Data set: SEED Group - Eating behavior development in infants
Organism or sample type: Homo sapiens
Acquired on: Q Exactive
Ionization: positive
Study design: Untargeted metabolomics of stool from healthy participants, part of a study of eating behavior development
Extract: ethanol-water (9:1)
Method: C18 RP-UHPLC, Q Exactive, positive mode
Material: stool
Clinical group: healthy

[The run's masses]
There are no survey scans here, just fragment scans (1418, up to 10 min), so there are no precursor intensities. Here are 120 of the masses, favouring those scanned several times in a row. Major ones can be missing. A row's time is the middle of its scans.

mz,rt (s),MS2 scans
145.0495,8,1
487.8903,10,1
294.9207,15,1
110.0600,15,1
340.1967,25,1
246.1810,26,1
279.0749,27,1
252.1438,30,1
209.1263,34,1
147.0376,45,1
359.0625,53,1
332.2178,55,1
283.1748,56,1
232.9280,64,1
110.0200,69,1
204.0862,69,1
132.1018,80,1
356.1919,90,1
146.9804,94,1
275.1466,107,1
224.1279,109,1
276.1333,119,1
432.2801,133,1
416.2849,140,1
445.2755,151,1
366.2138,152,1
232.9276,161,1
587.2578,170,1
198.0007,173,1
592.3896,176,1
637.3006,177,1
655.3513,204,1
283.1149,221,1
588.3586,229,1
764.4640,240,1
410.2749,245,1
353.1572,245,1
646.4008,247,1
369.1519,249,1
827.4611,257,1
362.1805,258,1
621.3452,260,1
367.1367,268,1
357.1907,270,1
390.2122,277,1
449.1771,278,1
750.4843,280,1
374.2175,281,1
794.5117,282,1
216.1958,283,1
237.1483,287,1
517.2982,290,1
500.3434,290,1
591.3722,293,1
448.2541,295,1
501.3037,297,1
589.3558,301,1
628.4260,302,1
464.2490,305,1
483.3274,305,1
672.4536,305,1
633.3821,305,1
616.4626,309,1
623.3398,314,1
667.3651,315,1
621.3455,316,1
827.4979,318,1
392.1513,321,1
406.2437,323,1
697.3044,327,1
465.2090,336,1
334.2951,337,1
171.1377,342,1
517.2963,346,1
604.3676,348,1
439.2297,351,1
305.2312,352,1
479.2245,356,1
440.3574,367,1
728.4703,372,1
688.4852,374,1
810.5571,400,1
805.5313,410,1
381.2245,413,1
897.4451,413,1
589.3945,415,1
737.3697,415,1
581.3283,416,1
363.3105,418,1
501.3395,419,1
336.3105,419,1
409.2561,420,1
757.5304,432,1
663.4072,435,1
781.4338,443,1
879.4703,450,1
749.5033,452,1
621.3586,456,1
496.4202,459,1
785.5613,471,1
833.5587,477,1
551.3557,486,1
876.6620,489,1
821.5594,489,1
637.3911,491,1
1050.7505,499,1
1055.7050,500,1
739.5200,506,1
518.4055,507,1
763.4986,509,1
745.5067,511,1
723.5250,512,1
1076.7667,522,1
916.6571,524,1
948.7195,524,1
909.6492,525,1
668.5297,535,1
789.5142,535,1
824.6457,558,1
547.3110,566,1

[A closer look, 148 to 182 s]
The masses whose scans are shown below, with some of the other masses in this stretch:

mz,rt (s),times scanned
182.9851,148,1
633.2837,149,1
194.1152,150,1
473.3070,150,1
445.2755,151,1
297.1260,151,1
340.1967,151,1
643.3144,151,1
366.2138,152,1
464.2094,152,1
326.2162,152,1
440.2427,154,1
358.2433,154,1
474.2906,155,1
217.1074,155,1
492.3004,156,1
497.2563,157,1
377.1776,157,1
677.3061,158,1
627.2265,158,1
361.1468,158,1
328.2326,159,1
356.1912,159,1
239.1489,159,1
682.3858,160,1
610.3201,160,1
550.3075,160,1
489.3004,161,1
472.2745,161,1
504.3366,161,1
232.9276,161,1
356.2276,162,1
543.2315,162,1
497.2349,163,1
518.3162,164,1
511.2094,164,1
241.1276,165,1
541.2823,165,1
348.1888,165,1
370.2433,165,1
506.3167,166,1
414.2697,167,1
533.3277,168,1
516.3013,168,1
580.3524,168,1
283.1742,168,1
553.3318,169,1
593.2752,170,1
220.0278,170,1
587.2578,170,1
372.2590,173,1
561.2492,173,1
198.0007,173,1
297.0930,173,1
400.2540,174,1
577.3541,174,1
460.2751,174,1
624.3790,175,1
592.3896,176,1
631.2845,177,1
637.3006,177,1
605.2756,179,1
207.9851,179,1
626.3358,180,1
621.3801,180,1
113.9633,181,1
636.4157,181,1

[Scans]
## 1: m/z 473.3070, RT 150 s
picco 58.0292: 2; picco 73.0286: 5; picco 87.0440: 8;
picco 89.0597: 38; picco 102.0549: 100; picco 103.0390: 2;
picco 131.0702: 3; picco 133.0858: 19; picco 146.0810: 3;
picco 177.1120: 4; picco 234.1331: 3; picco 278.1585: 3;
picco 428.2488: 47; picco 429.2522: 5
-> Neutral losses: C2H7N to 428.2488. Fragments with one fitting formula: 102.0549 C4H8NO2+, 89.0597 C4H9O2+, 87.0440 C4H7O2+, 73.0286 C3H5O2+. Commonly read as 89.0597 (polyethylene glycol unit), though other structures fit.

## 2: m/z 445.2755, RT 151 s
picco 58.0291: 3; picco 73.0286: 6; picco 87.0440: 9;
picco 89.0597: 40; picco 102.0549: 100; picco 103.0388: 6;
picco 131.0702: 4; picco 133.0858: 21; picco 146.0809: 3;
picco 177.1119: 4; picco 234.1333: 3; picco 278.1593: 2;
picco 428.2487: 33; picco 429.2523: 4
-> Ion formula C18H41N2O10+; adduct and structure open. Another ion of the same compound would help confirm this.
Peak formulas, by exact mass:
73.0286 C3H5O2+
87.0440 C4H7O2+
89.0597 C4H9O2+
102.0549 C4H8NO2+
103.0388 C4H7O3+
177.1119 C8H17O4+
428.2487 C18H38NO10+ (loss of NH3)

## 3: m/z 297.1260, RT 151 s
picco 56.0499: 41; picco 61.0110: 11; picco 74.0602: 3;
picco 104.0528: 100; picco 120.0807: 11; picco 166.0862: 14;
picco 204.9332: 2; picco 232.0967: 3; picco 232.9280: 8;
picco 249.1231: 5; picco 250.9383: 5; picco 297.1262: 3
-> Level 2: H-Met-Phe-OH | C14H20N2O3S | [M+H]+ | CSCCC(N)C(=O)NC(Cc1ccccc1)C(=O)O.
Peak formulas, by exact mass:
56.0499 C3H6N+
61.0110 C2H5S+
74.0602 C3H8NO+
104.0528 C4H10NS+ (*C(N)CCSC)
120.0807 C8H10N+ phenylalanine immonium
166.0862 C9H12NO2+ (*NC(Cc1ccccc1)C(=O)O)
232.0967 C13H14NO3+
249.1231 C13H17N2O3+ (loss of CH4S)
297.1262 C14H21N2O3S+ (precursor)

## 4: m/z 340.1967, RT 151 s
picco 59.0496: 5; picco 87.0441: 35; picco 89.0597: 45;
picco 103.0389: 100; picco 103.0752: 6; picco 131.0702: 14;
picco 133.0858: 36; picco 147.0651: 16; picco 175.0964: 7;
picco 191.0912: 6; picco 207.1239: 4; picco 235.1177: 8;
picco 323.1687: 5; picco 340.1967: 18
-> [M+NH4]+ of C14H26O8; best candidate, uncertain: 1,4,7,10,13,16,19-heptaoxacyclohenicosan-2-one, O=C1COCCOCCOCCOCCOCCOCCO1.
Chance of each structure for C14H26O8 [M+NH4]+:
1,4,7,10,13,16,19-heptaoxacyclohenicosan-2-one, O=C1COCCOCCOCCOCCOCCOCCO1 0.64
something else 0.36
Peak formulas, by exact mass:
59.0496 C3H7O+
87.0441 C4H7O2+
89.0597 C4H9O2+
103.0389 C4H7O3+
103.0752 C5H11O2+
131.0702 C6H11O3+
147.0651 C6H11O4+ (loss of C8H19NO4)
175.0964 C8H15O4+ (loss of C6H15NO4)
191.0912 C8H15O5+ (loss of C6H15NO3)
207.1239 C9H19O5+ (loss of C5H11NO3)
235.1177 C10H19O6+ (loss of C4H11NO2)
323.1687 C14H27O8+ (loss of NH3)
340.1967 C14H30NO8+ (precursor)

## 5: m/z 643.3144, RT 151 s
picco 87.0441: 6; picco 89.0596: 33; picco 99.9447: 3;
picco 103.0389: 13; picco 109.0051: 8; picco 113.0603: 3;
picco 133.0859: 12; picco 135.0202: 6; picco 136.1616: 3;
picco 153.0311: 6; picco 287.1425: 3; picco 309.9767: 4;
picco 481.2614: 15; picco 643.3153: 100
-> Tentative composition C26H52NaO16+. This scan alone may not settle the call.
Peak formulas, by exact mass:
87.0441 C4H7O2+
89.0596 C4H9O2+
103.0389 C4H7O3+
113.0603 C6H9O2+
481.2614 C20H42NaO11+ (loss of C6H10O5)
643.3153 C26H52NaO16+ (precursor)

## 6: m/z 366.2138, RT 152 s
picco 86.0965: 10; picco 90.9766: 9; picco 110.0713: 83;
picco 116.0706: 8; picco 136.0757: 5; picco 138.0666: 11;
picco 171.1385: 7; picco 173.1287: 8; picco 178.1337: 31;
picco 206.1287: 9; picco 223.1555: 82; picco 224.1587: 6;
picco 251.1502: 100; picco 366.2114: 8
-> Likely formula C17H27N5O4 ([M+H]+, ion C17H28N5O4+). Class: Carboxylic acids and derivatives.
Chance of each structure for C17H27N5O4 [M+H]+:
CC(C)CC(NC(=O)C(N)Cc1cnc[nH]1)C(=O)N1CCCC1C(=O)O 0.44
CCC(C)C(NC(=O)C(N)Cc1cnc[nH]1)C(=O)N1CCCC1C(=O)O 0.16
something else 0.40
Peak formulas, by exact mass:
86.0965 C5H12N+
110.0713 C5H8N3+
116.0706 C5H10NO2+
136.0757 C8H10NO+
138.0666 C6H8N3O+
171.1385 C10H19O2+ (loss of C7H9N5O2)
173.1287 C8H17N2O2+ (loss of C9H11N3O2)
178.1337 C10H16N3+ (loss of C7H12N2O4)
206.1287 C11H16N3O+ (loss of C6H12N2O3)
223.1555 C11H19N4O+ (loss of C6H9NO3)
251.1502 C12H19N4O2+ (loss of C5H9NO2)
366.2114 C17H28N5O4+ (precursor)

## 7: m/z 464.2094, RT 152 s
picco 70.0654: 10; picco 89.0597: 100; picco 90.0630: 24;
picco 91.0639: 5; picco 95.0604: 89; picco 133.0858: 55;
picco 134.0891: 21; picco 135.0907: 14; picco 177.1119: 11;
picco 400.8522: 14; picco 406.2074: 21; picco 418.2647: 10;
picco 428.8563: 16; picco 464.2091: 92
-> Fragments with one fitting formula: 95.0604 C5H7N2+, 89.0597 C4H9O2+, 70.0654 C4H8N+. Commonly read as 89.0597 (polyethylene glycol unit), though other structures fit.

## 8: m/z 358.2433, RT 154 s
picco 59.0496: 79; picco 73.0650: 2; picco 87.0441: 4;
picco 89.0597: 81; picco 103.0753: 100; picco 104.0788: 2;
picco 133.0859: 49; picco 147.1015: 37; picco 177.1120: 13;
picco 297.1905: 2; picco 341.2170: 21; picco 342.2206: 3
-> Likely COCCOCCOCCOCCOCCOCCOCCO (C15H32O8, [M+NH4]+). Class: Organooxygen compounds.
Chance of each structure for C15H32O8 [M+NH4]+:
COCCOCCOCCOCCOCCOCCOCCO 0.75
something else 0.25
Peak formulas, by exact mass:
59.0496 C3H7O+
89.0597 C4H9O2+
103.0753 C5H11O2+ (*CCOCCOC)
147.1015 C7H15O3+ (*CCOCCOCCOC)
177.1120 C8H17O4+
341.2170 C15H33O8+ (loss of NH3)

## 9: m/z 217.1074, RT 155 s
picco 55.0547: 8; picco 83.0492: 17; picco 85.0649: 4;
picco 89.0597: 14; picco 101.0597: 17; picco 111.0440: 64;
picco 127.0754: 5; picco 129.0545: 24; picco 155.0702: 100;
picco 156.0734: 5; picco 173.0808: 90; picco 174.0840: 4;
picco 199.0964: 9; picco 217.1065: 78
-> [M+H]+ of C10H16O5; best candidate, uncertain: Lactone G (AA-DEG), O=C1CCCCC(=O)OCCOCCO1.
Chance of each structure for C10H16O5 [M+H]+:
Lactone G (AA-DEG), O=C1CCCCC(=O)OCCOCCO1 0.62
something else 0.38
Peak formulas, by exact mass:
55.0547 C4H7+ (loss of C6H10O5)
83.0492 C5H7O+ (loss of C5H10O4)
89.0597 C4H9O2+ (loss of C6H8O3)
101.0597 C5H9O2+ (loss of C5H8O3)
111.0440 C6H7O2+ (loss of C4H10O3)
127.0754 C7H11O2+ (loss of C3H6O3)
129.0545 C6H9O3+ (loss of C4H8O2)
155.0702 C8H11O3+ (loss of C2H6O2)
173.0808 C8H13O4+ (loss of C2H4O)
199.0964 C10H15O4+ (loss of H2O)
217.1065 C10H17O5+ (precursor)

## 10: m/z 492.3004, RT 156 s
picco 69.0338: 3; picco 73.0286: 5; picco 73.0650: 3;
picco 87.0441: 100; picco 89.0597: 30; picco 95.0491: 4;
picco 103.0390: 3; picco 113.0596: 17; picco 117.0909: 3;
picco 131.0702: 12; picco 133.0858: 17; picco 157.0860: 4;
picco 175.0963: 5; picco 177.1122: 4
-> Tentatively OCCOCCOCCOCCOCCOOCCOCCOCCOCCOCCO or a related isomer (C20H42O12, [M+NH4]+). Class: Organooxygen compounds.
Chance of each structure for C20H42O12 [M+NH4]+:
OCCOCCOCCOCCOCCOOCCOCCOCCOCCOCCO 0.20
something else 0.80
Peak formulas, by exact mass:
73.0286 C3H5O2+
87.0441 C4H7O2+
89.0597 C4H9O2+
95.0491 C6H7O+
113.0596 C6H9O2+
131.0702 C6H11O3+
157.0860 C8H13O3+
175.0963 C8H15O4+

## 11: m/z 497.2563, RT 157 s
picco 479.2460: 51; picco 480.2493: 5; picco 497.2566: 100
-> Comes out with scan 10, and together they fit one molecule, C20H42O12, as [M+NH4]+ there and [M+Na]+ here. Tentatively OCCOCCOCCOCCOCCOOCCOCCOCCOCCOCCO or a related isomer (C20H42O12, [M+Na]+). Another ion of the same compound would help confirm this.
Peak formulas, by exact mass:
479.2460 C20H40NaO11+ (loss of H2O)
497.2566 C20H42NaO12+ (precursor)

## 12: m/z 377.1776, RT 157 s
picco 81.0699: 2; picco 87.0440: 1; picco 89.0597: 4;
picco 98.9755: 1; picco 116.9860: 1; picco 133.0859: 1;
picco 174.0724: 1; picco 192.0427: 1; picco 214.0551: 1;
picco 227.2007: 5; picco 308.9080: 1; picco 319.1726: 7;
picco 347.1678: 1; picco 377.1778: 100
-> Likely formula C15H30O9 ([M+Na]+, ion C15H30NaO9+). This scan alone may not settle the call.
Chance of each structure for C15H30O9 [M+Na]+:
O=C(O)CCOCCOCCOCCOCCOCCOCCO 0.11
something else 0.89
Peak formulas, by exact mass:
81.0699 C6H9+
87.0440 C4H7O2+
89.0597 C4H9O2+
319.1726 C13H28NaO7+ (loss of C2H2O2)
347.1678 C14H28NaO8+ (loss of CH2O)
377.1778 C15H30NaO9+ (precursor)

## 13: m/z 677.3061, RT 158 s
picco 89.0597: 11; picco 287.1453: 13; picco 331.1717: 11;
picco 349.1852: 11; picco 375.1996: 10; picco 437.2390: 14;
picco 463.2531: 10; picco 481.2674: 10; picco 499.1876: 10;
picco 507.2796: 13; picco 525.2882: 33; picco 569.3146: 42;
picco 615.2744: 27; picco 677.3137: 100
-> Fragments with one fitting formula: 89.0597 C4H9O2+. Commonly read as 89.0597 (polyethylene glycol unit), though other structures fit.

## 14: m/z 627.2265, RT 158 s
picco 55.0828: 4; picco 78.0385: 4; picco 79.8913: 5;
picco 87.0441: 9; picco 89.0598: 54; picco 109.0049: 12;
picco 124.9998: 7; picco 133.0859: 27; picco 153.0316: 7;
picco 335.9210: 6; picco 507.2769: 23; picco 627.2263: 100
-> Fragments with one fitting formula: 89.0598 C4H9O2+, 87.0441 C4H7O2+. Commonly read as 89.0598 (polyethylene glycol unit), though other structures fit.

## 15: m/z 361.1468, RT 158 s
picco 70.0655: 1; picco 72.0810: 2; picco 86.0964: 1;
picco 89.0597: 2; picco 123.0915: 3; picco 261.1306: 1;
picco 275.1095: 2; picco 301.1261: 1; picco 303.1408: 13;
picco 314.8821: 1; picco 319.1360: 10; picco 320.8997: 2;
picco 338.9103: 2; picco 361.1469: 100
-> Tentative composition C14H26NaO9+.
Chance of each structure for C14H26O9 [M+Na]+:
CC(=O)OCCOCCOCCOCCOCCOCC(=O)O 0.52
something else 0.48
Peak formulas, by exact mass:
89.0597 C4H9O2+
261.1306 C10H22NaO6+ (loss of C4H4O3)
275.1095 C10H20NaO7+ (loss of C4H6O2)
301.1261 C12H22NaO7+ (loss of C2H4O2)
303.1408 C12H24NaO7+ (loss of C2H2O2)
319.1360 C12H24NaO8+ (loss of C2H2O)
361.1469 C14H26NaO9+ (precursor)

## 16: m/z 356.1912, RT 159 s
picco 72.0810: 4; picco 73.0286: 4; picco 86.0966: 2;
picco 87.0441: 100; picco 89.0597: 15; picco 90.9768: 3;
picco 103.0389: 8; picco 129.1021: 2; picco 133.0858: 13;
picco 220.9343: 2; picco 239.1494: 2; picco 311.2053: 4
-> Likely formula C14H26O9 ([M+NH4]+, ion C14H30NO9+).
Peak formulas, by exact mass:
73.0286 C3H5O2+
87.0441 C4H7O2+
89.0597 C4H9O2+
103.0389 C4H7O3+

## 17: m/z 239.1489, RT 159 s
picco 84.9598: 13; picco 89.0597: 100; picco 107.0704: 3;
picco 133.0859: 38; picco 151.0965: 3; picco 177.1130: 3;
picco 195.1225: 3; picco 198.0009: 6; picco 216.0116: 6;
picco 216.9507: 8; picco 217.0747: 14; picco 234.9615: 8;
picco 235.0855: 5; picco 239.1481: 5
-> Likely pentaethylene glycol, OCCOCCOCCOCCOCCO (C10H22O6, [M+H]+).
Chance of each structure for C10H22O6 [M+H]+:
pentaethylene glycol, OCCOCCOCCOCCOCCO 0.86
something else 0.14
Peak formulas, by exact mass:
89.0597 C4H9O2+ (*CCOCCO)
239.1481 C10H23O6+ (precursor)

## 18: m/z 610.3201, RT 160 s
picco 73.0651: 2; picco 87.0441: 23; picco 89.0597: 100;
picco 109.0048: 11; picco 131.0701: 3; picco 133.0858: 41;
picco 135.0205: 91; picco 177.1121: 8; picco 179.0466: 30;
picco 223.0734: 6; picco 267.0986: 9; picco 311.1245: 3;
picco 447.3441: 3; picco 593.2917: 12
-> Neutral losses: NH3 to 593.2917. Fragments with one fitting formula: 89.0597 C4H9O2+, 87.0441 C4H7O2+. Commonly read as 89.0597 (polyethylene glycol unit), though other structures fit. Candidate ion formulas, none certain: C29H49NNaO11+ 0.11.

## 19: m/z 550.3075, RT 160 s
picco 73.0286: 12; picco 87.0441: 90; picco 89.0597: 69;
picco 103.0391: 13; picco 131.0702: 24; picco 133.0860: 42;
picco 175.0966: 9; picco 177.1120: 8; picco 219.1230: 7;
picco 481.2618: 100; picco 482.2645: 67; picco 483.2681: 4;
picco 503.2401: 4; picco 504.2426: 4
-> Fragments with one fitting formula: 103.0391 C4H7O3+, 89.0597 C4H9O2+, 87.0441 C4H7O2+, 73.0286 C3H5O2+. Commonly read as 89.0597 (polyethylene glycol unit), though other structures fit.

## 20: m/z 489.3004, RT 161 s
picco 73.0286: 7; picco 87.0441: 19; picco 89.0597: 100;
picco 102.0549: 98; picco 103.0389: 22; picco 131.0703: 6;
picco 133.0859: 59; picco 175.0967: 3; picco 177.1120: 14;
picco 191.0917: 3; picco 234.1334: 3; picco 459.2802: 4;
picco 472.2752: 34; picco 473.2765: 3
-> Neutral losses: NH3 to 472.2752. Fragments with one fitting formula: 103.0389 C4H7O3+, 102.0549 C4H8NO2+, 89.0597 C4H9O2+, 87.0441 C4H7O2+, 73.0286 C3H5O2+. Commonly read as 89.0597 (polyethylene glycol unit), though other structures fit. Candidate ion formulas, none certain: C24H45N2O6S+ 0.26; C20H45N2O11+ 0.12.

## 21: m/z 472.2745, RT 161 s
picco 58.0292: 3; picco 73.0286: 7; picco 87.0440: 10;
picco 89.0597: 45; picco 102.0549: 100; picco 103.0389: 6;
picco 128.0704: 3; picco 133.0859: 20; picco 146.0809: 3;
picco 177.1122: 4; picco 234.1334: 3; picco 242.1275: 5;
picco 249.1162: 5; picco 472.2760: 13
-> Tentative composition C20H42NO11+.
Peak formulas, by exact mass:
73.0286 C3H5O2+
87.0440 C4H7O2+
89.0597 C4H9O2+
102.0549 C4H8NO2+
103.0389 C4H7O3+
177.1122 C8H17O4+
472.2760 C20H42NO11+ (precursor)

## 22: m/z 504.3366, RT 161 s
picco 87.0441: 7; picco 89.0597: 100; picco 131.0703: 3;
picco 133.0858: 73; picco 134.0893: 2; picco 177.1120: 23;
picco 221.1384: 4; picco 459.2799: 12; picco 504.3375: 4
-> [M+NH4]+ of C22H46O11; best candidate, uncertain: CCOCCOCCOCCOCCOCCOCCOCCOCCOCCOCCO. Class: Organooxygen compounds.
Chance of each structure for C22H46O11 [M+NH4]+:
CCOCCOCCOCCOCCOCCOCCOCCOCCOCCOCCO 0.64
OCCOCCOCCOCCOCCCCOCCOCCOCCOCCOCCO 0.03
something else 0.33
Peak formulas, by exact mass:
87.0441 C4H7O2+
89.0597 C4H9O2+
177.1120 C8H17O4+
459.2799 C20H43O11+ (loss of C2H7N)
504.3375 C22H50NO11+ (precursor)

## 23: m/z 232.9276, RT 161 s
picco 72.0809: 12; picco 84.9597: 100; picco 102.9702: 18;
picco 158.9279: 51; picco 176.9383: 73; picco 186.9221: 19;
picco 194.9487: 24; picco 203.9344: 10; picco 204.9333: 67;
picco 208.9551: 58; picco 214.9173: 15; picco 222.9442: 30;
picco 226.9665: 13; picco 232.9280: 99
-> Likely inorganic or metal-containing ion.

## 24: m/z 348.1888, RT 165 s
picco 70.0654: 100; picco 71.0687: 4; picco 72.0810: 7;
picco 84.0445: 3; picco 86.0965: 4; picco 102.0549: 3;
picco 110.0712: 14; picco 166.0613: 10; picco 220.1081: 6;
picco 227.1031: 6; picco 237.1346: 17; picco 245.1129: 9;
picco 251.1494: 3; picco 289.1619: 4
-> Fragments with one fitting formula: 72.0810 C4H10N+, 70.0654 C4H8N+. Commonly read as 70.0654 (proline immonium), though other structures fit.

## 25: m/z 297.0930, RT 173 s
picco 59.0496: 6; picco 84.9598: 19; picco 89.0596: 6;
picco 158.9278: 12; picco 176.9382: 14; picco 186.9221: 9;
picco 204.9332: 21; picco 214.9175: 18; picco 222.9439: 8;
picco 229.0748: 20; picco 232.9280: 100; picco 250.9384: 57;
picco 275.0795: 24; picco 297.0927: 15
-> Likely inorganic or metal-containing ion.

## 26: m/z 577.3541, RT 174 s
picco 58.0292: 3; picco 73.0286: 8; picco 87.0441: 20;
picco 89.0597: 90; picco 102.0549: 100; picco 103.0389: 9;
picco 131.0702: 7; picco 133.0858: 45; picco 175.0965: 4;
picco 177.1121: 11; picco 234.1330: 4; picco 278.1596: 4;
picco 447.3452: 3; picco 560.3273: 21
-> Tentative composition C24H53N2O13+. Another ion of the same compound would help confirm this.
Peak formulas, by exact mass:
73.0286 C3H5O2+
87.0441 C4H7O2+
89.0597 C4H9O2+
102.0549 C4H8NO2+
103.0389 C4H7O3+
131.0702 C6H11O3+
177.1121 C8H17O4+
560.3273 C24H50NO13+ (loss of NH3)

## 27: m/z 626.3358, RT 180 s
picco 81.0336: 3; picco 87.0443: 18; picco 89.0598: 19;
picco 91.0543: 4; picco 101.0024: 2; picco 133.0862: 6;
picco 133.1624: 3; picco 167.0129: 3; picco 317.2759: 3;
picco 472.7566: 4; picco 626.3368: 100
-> Tentative composition C26H53NNaO14+. Another ion of the same compound would help confirm this.
Peak formulas, by exact mass:
81.0336 C5H5O+
87.0443 C4H7O2+
89.0598 C4H9O2+
91.0543 C7H7+
626.3368 C26H53NNaO14+ (precursor)

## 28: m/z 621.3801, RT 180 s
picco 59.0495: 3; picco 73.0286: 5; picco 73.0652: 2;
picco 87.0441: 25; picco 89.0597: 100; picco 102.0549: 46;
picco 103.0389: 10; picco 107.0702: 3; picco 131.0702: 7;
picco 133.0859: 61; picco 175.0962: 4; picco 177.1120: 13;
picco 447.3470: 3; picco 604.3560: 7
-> Tentative composition C26H57N2O14+. Another ion of the same compound would help confirm this.
Peak formulas, by exact mass:
73.0286 C3H5O2+
87.0441 C4H7O2+
89.0597 C4H9O2+
102.0549 C4H8NO2+
103.0389 C4H7O3+
131.0702 C6H11O3+
175.0962 C8H15O4+
177.1120 C8H17O4+
604.3560 C26H54NO14+ (loss of NH3)

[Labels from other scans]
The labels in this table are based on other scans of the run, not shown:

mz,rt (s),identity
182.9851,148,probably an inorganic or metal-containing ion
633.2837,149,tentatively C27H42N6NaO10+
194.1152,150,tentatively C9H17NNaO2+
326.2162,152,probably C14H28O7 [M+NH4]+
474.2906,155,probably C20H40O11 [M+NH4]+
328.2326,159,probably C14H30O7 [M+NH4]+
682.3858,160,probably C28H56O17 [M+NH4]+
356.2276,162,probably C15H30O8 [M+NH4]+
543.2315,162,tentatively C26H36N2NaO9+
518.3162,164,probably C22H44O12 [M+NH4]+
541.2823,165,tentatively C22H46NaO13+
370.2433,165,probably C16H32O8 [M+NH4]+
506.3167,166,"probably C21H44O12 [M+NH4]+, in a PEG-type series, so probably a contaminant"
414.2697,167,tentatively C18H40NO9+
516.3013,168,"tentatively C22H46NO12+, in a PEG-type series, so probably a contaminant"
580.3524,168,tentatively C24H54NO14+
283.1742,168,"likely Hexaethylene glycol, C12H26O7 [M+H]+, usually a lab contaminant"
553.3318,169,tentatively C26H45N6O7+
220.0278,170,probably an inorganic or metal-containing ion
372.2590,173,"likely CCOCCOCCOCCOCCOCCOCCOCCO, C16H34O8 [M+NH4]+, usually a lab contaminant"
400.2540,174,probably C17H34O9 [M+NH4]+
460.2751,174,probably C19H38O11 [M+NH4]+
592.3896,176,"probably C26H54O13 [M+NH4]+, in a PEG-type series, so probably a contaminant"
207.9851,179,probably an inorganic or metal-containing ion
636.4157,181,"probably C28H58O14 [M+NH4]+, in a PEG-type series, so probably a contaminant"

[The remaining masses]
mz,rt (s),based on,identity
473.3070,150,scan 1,no label
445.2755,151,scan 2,probably C18H41N2O10+
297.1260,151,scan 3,"putatively H-Met-Phe-OH, C14H20N2O3S [M+H]+"
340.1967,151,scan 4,"tentatively 1,4,7,10,13,16,19-heptaoxacyclohenicosan-2-one, C14H26O8 [M+NH4]+, usually a lab contaminant"
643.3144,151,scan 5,tentatively C26H52NaO16+
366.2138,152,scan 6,probably C17H27N5O4 [M+H]+
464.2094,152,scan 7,no label
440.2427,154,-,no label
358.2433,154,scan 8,"likely COCCOCCOCCOCCOCCOCCOCCO, C15H32O8 [M+NH4]+, usually a lab contaminant"
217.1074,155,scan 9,"tentatively Lactone G (AA-DEG), C10H16O5 [M+H]+, usually a lab contaminant"
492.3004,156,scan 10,"tentatively OCCOCCOCCOCCOCCOOCCOCCOCCOCCOCCO or an isomer, C20H42O12 [M+NH4]+, usually a lab contaminant"
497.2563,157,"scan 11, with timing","probably [M+Na]+ of the molecule that gives 492.3004 (tentatively OCCOCCOCCOCCOCCOOCCOCCOCCOCCOCCO or an isomer), usually a lab contaminant"
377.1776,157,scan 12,probably C15H30O9 [M+Na]+
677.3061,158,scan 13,no label
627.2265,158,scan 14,no label
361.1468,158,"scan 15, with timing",probably [M+Na]+ of the molecule that gives 356.1912 (C14H26O9)
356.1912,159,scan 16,probably C14H26O9 [M+NH4]+
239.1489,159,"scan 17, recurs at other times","likely pentaethylene glycol, C10H22O6 [M+H]+, usually a lab contaminant (perhaps background, or a peak's tail)"
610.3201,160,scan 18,no label
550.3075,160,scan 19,no label
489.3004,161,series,"likely a PEG-type polymer or detergent, in a series with steps of C2H4O"
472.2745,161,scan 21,"tentatively C20H42NO11+, in a PEG-type series, so probably a contaminant"
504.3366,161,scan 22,"tentatively CCOCCOCCOCCOCCOCCOCCOCCOCCOCCOCCO, C22H46O11 [M+NH4]+, usually a lab contaminant"
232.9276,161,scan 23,probably an inorganic or metal-containing ion
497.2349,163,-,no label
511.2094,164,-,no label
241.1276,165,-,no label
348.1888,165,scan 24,no label
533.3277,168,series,"likely a PEG-type polymer or detergent, in a series with steps of C2H4O"
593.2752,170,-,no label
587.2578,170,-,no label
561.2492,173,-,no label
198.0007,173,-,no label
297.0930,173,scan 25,probably an inorganic or metal-containing ion
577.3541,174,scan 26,tentatively C24H53N2O13+
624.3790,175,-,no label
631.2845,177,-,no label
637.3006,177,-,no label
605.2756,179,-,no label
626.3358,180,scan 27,tentatively C26H53NNaO14+
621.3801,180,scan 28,tentatively C26H57N2O14+
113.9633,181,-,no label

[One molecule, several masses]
- At 156 s, 2 masses probably come from one molecule, tentatively OCCOCCOCCOCCOCCOOCCOCCOCCOCCOCCO or an isomer (C20H42O12), usually a lab contaminant: 492.3004 [M+NH4]+ and 497.2563 [M+Na]+.
- At 159 s, 2 masses probably come from one molecule, C14H26O9: 356.1912 [M+NH4]+ and 361.1468 [M+Na]+.